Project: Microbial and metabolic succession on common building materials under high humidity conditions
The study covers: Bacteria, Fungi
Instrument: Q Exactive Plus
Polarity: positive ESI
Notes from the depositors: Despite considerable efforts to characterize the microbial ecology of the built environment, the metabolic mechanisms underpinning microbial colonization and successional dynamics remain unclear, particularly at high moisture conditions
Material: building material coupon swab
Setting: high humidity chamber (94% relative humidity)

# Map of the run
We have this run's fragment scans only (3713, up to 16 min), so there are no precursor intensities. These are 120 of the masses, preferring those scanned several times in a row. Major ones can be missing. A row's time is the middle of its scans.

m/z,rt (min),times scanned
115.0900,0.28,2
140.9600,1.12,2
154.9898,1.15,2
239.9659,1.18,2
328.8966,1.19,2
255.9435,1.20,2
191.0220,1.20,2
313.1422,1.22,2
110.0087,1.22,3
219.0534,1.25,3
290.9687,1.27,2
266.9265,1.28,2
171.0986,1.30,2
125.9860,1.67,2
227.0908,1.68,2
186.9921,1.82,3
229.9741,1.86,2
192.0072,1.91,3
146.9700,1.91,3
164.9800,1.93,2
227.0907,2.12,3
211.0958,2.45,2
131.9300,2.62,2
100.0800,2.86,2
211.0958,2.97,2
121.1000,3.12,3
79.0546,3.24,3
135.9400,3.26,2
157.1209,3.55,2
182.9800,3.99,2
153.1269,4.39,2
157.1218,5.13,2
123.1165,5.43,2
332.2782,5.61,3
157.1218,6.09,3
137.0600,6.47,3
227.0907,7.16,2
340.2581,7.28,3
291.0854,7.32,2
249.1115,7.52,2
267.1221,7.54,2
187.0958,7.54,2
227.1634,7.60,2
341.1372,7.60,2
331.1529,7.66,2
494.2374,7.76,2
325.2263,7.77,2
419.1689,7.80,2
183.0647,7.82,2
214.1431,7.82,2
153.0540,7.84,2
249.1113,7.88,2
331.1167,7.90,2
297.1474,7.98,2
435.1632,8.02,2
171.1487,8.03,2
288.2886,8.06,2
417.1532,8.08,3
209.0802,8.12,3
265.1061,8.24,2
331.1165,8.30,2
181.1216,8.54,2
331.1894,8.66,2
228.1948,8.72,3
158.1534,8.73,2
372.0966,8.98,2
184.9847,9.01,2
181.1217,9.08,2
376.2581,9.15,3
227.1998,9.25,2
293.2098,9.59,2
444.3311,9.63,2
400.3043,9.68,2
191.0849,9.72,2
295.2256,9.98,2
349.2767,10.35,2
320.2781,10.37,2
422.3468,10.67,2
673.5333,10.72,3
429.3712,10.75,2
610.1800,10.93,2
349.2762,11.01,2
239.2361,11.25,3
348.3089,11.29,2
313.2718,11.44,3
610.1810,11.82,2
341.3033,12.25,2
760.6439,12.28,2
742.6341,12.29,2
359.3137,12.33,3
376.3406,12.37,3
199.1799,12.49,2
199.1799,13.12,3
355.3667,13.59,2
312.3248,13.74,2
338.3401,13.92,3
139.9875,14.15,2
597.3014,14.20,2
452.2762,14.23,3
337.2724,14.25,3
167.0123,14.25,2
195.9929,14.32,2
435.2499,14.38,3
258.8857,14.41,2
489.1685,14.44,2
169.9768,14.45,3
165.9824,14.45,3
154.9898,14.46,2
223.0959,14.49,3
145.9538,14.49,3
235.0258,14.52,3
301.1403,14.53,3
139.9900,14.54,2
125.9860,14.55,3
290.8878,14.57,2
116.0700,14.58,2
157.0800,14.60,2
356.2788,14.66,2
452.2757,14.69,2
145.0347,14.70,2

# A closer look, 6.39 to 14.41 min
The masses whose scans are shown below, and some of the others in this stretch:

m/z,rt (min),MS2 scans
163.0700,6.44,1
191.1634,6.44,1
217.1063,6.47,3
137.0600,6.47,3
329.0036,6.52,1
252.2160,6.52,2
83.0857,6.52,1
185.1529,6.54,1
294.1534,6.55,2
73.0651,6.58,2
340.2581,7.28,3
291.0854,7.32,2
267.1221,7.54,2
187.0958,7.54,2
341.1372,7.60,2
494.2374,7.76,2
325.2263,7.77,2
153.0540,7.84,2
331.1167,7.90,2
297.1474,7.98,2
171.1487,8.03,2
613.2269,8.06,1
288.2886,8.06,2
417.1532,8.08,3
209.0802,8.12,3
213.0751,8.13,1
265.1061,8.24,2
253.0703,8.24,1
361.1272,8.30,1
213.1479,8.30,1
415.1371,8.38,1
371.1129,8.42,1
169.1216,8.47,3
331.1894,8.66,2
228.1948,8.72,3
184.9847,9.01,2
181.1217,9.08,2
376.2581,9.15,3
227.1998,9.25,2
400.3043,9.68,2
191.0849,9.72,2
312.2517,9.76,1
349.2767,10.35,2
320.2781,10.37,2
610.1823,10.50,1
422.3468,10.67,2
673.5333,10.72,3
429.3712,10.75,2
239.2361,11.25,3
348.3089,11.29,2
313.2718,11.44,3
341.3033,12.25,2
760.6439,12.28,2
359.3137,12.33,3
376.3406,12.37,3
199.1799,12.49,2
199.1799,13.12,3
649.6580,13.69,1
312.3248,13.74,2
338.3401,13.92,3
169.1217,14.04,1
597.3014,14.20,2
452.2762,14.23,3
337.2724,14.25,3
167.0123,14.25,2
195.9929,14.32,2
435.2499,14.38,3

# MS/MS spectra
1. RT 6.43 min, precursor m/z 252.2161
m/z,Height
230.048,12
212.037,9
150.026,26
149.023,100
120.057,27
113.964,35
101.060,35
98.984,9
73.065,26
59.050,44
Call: No confident formula. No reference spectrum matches.

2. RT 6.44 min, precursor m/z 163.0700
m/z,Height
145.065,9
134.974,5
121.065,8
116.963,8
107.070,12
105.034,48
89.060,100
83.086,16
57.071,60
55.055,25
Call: Small ions: 107.070 C4H11O3+, 89.060 C4H9O2+. Commonly read as 89.060 (polyethylene glycol unit), though other structures fit. No confident formula. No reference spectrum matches.

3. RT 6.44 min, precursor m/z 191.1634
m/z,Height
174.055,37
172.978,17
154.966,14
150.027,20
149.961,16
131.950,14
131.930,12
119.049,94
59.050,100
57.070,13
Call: Ion C10H23O3+, likely [M+H]+ of C10H22O3; structure open. Much of the strong signal is not assigned to this ion.

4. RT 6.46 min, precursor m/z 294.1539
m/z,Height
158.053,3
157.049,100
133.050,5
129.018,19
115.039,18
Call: Likely Triethyl citrate, CCOC(=O)CC(O)(CC(=O)OCC)C(=O)OCC (C12H20O7, [M+NH4]+). Likely class: Carboxylic acids and derivatives.
Possible structures for C12H20O7 [M+NH4]+ (probability):
- Triethyl citrate, CCOC(=O)CC(O)(CC(=O)OCC)C(=O)OCC (0.88)
- none of these (0.12)
Peak assignments:
- 157.049: C7H9O4+
- 133.050: C5H9O4+
- 129.018: C5H5O4+
- 115.039: C5H7O3+

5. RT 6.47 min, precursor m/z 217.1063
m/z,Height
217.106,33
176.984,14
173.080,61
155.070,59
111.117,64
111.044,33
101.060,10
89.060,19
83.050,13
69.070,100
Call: Ion C10H17O5+, likely [M+H]+ of C10H16O5; structure open.
Peak assignments:
- 217.106: precursor
- 173.080: C8H13O4+
- 155.070: C8H11O3+
- 111.117: C8H15+
- 111.044: C6H7O2+
- 101.060: C5H9O2+
- 89.060: C4H9O2+
- 83.050: C5H7O+
- 69.070: C5H9+

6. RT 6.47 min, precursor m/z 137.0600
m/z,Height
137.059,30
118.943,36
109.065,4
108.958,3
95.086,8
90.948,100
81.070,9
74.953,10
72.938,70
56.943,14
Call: Reads as inorganic or metal-containing ion. May be an in-source fragment.

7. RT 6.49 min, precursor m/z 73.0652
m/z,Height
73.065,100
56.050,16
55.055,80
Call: Ion C4H9O+, likely [M+H]+ of C4H8O; structure open.
Possible structures for C4H8O [M+H]+ (probability):
- 2-methylpropanal, CC(C)C=O (0.24)
- Butanone, CCC(C)=O (0.16)
- Butanal, CCCC=O (0.14)
- none of these (0.46)
Peak assignments:
- 73.065: precursor
- 55.055: C4H7+

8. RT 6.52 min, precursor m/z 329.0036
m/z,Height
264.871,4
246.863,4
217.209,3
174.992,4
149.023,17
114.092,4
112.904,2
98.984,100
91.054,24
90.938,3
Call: Reads as inorganic or metal-containing ion. A better scan would help confirm this.

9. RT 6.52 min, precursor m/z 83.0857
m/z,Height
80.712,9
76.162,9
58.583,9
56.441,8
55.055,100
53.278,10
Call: The ion is C6H11+. A better scan would help confirm this.
Possible structures for C6H12O [M+H-H2O]+ (probability):
- 3-Hexen-1-ol, CCC=CCCO (0.33)
- 1-hexen-3-ol, C=CC(O)CCC (0.07)
- Cyclohexanol, OC1CCCCC1 (0.06)
- none of these (0.54)
Peak assignments:
- 55.055: C4H7+

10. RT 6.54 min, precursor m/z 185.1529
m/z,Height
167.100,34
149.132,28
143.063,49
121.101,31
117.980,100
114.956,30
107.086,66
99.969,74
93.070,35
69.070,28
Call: Ion C11H21O2+, likely [M+H]+ of C11H20O2; structure open. Much of the strong signal is not assigned to this ion.

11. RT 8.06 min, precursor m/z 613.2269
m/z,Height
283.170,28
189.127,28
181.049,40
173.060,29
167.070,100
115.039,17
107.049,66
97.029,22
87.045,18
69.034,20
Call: Ion C32H37O12+, likely [M+H]+ of C32H36O12; structure open.
Peak assignments:
- 283.170: C19H23O2+
- 189.127: C13H17O+
- 181.049: C9H9O4+
- 173.060: C11H9O2+
- 167.070: C9H11O3+
- 115.039: C5H7O3+
- 107.049: C7H7O+
- 97.029: C5H5O2+
- 87.045: C4H7O2+
- 69.034: C4H5O+

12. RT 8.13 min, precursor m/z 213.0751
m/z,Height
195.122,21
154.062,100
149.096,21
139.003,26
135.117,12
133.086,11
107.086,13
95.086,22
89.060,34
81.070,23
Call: [M+H]+ of C10H12O5; a weak lead is Methyl syringate, COC(=O)c1cc(OC)c(O)c(OC)c1 or something close to it. Likely class: Benzene and substituted derivatives.
Possible structures for C10H12O5 [M+H]+ (probability):
- Methyl syringate, COC(=O)c1cc(OC)c(O)c(OC)c1 (0.40)
- 3,4,5-Trimethoxybenzoic acid, COc1cc(C(=O)O)cc(OC)c1OC (0.15)
- COC(=O)c1cc(O)c(OC)c(OC)c1 (0.06)
- none of these (0.39)
Peak assignments:
- 154.062: C8H10O3+•
- 107.086: C8H11+
- 95.086: C7H11+
- 89.060: C4H9O2+
- 81.070: C6H9+

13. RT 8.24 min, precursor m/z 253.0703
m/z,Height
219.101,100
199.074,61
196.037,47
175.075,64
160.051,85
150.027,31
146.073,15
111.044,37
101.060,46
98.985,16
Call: Small ions: 101.060 C5H9O2+. No confident formula. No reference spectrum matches.

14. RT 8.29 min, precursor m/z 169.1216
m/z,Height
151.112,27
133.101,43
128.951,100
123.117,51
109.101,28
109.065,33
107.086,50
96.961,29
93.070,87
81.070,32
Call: Ion C10H17O2+, likely [M+H]+ of C10H16O2; structure open.
Peak assignments:
- 151.112: C10H15O+
- 133.101: C10H13+
- 123.117: C9H15+
- 109.101: C8H13+
- 109.065: C7H9O+
- 107.086: C8H11+
- 93.070: C7H9+
- 81.070: C6H9+

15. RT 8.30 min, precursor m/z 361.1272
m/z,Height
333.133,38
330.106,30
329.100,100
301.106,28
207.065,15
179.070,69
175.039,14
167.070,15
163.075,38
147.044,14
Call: Ion C19H21O7+, likely [M+H]+ of C19H20O7; structure open.
Peak assignments:
- 333.133: C18H21O6+
- 329.100: C18H17O6+
- 301.106: C17H17O5+
- 207.065: C11H11O4+
- 179.070: C10H11O3+
- 175.039: C10H7O3+
- 167.070: C9H11O3+
- 163.075: C10H11O2+
- 147.044: C9H7O2+

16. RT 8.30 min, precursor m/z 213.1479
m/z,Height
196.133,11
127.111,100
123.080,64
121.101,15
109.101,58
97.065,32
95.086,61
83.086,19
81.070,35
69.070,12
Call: Ion C12H21O3+, likely [M+H]+ of C12H20O3; structure open.
Peak assignments:
- 127.111: C8H15O+
- 123.080: C8H11O+
- 121.101: C9H13+
- 109.101: C8H13+
- 97.065: C6H9O+
- 95.086: C7H11+
- 83.086: C6H11+
- 81.070: C6H9+
- 69.070: C5H9+

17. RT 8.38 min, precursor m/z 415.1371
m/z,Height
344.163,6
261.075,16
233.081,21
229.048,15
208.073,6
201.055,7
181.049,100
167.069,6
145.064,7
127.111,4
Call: Ion C22H23O8+, likely [M+H]+ of C22H22O8; structure open.
Peak assignments:
- 261.075: C14H13O5+
- 233.081: C13H13O4+
- 229.048: C13H9O4+
- 201.055: C12H9O3+
- 181.049: C9H9O4+
- 167.069: C9H11O3+
- 145.064: C10H9O+
- 127.111: C8H15O+

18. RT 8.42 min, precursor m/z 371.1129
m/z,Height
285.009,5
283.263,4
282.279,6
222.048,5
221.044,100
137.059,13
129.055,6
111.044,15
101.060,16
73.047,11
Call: Tentative formulas, best first: C20H19O7+ 0.42. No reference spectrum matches.

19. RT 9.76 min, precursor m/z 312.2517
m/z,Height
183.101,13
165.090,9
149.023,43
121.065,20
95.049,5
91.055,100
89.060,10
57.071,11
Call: Likely NP-40, CC(C)(C)CC(C)(C)c1ccc(OCCOCCO)cc1 (C18H30O3, [M+NH4]+).
Possible structures for C18H30O3 [M+NH4]+ (probability):
- NP-40, CC(C)(C)CC(C)(C)c1ccc(OCCOCCO)cc1 (0.76)
- none of these (0.24)
Peak assignments:
- 183.101: C10H15O3+ (*c1ccc(OCCOCCO)cc1)
- 165.090: C10H13O2+
- 121.065: C8H9O+
- 95.049: C6H7O+
- 91.055: C7H7+
- 57.071: C4H9+ (*C(C)(C)C)

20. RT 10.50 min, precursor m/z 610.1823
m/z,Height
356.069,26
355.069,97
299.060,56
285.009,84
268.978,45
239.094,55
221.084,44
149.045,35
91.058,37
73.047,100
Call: Reads as siloxane background ion.

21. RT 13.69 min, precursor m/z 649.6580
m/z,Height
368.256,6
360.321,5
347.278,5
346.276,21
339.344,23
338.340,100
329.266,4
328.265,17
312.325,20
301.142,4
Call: Ion formula probably C42H85N2O2+.
Peak assignments:
- 338.340: C22H44NO+
- 312.325: C20H42NO+

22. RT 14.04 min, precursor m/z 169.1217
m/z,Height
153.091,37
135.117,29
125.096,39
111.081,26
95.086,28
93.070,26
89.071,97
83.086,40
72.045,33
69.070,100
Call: Ion C10H17O2+, likely [M+H]+ of C10H16O2; structure open.
Peak assignments:
- 153.091: C9H13O2+
- 125.096: C8H13O+
- 111.081: C7H11O+
- 95.086: C7H11+
- 93.070: C7H9+
- 83.086: C6H11+
- 69.070: C5H9+

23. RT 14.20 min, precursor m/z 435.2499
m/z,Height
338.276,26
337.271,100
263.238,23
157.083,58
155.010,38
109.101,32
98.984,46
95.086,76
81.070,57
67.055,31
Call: The ion is C21H40O7P+. Likely class: Glycerophospholipids.
Peak assignments:
- 263.238: C18H31O+
- 155.010: C3H8O5P+
- 109.101: C8H13+
- 98.984: H4O4P+
- 95.086: C7H11+
- 81.070: C6H9+
- 67.055: C5H7+

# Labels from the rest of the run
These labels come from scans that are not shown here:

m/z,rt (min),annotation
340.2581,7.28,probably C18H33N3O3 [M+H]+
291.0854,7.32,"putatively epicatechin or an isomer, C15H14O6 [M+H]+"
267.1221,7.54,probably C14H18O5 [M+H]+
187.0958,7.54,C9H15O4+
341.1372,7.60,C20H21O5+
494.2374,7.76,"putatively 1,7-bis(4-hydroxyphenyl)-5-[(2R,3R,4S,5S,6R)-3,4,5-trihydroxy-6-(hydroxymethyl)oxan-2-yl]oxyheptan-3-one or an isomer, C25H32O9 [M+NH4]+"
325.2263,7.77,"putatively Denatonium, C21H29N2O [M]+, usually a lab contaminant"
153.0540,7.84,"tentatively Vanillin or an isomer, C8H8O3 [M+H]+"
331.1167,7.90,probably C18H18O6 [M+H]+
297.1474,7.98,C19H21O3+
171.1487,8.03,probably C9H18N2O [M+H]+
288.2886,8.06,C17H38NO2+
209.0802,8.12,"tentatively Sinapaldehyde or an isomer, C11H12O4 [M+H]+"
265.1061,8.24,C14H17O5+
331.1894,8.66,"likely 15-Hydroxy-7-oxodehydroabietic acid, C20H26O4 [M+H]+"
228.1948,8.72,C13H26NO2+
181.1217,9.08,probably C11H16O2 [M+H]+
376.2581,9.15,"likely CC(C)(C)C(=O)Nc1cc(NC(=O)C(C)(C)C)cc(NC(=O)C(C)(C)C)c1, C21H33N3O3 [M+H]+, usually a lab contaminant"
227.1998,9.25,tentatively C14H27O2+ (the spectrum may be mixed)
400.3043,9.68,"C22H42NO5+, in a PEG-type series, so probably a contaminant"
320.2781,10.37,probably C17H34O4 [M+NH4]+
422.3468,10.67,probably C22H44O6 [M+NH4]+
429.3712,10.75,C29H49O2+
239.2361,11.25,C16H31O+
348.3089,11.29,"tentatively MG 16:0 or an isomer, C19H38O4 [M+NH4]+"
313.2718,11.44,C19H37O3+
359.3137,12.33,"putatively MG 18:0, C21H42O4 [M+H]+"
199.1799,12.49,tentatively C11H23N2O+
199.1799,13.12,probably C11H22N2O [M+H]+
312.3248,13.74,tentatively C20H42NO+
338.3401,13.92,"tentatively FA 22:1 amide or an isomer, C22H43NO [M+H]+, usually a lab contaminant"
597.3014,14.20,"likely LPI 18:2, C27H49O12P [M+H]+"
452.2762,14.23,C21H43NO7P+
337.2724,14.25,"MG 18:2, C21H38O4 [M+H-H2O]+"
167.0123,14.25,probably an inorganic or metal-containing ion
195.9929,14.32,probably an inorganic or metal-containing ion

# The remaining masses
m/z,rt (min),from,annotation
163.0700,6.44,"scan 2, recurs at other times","unlabelled (perhaps background, or a peak's tail)"
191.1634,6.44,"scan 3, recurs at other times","probably C10H22O3 [M+H]+ (the spectrum may be mixed) (perhaps background, or a peak's tail)"
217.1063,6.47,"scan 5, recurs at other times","probably C10H16O5 [M+H]+ (perhaps background, or a peak's tail)"
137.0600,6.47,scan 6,probably an inorganic or metal-containing ion
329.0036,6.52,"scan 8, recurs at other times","probably an inorganic or metal-containing ion (perhaps background, or a peak's tail)"
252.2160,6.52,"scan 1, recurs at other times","unlabelled (perhaps background, or a peak's tail)"
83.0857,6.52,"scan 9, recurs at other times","probably C6H11+ (perhaps background, or a peak's tail)"
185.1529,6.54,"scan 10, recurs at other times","probably C11H20O2 [M+H]+ (the spectrum may be mixed) (perhaps background, or a peak's tail)"
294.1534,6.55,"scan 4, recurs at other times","likely Triethyl citrate, C12H20O7 [M+NH4]+, usually a lab contaminant (perhaps background, or a peak's tail)"
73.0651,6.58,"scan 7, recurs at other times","probably C4H8O [M+H]+ (perhaps background, or a peak's tail)"
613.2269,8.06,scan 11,probably C32H36O12 [M+H]+
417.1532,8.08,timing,probably [2M+H]+ of the molecule that gives 209.0802 (tentatively Sinapaldehyde or an isomer)
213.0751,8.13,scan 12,"tentatively Methyl syringate or an isomer, C10H12O5 [M+H]+"
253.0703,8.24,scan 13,unlabelled
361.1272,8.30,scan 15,probably C19H20O7 [M+H]+
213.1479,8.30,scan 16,probably C12H20O3 [M+H]+
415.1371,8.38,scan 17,probably C22H22O8 [M+H]+
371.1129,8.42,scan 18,unlabelled
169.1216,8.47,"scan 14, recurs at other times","probably C10H16O2 [M+H]+ (perhaps background, or a peak's tail)"
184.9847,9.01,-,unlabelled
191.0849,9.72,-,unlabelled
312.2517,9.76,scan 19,"likely NP-40, C18H30O3 [M+NH4]+, usually a lab contaminant"
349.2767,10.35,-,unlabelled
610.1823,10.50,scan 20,probably a siloxane background ion
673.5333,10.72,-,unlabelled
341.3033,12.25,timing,probably [M+H-H2O]+ of the molecule that gives 359.3137 (putatively MG 18:0)
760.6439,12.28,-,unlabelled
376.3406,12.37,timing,probably [M+NH4]+ of the molecule that gives 359.3137 (putatively MG 18:0)
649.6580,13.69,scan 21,tentatively C42H85N2O2+
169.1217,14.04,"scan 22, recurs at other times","probably C10H16O2 [M+H]+ (perhaps background, or a peak's tail)"
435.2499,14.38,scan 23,C21H40O7P+

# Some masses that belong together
- At 8.12 min, 2 masses probably come from one molecule, tentatively Sinapaldehyde or an isomer (C11H12O4): 209.0802 [M+H]+ and 417.1532 [2M+H]+.
- At 12.33 min, 3 masses probably come from one molecule, putatively MG 18:0 (C21H42O4): 359.3137 [M+H]+, 376.3406 [M+NH4]+ and 341.3033 [M+H-H2O]+.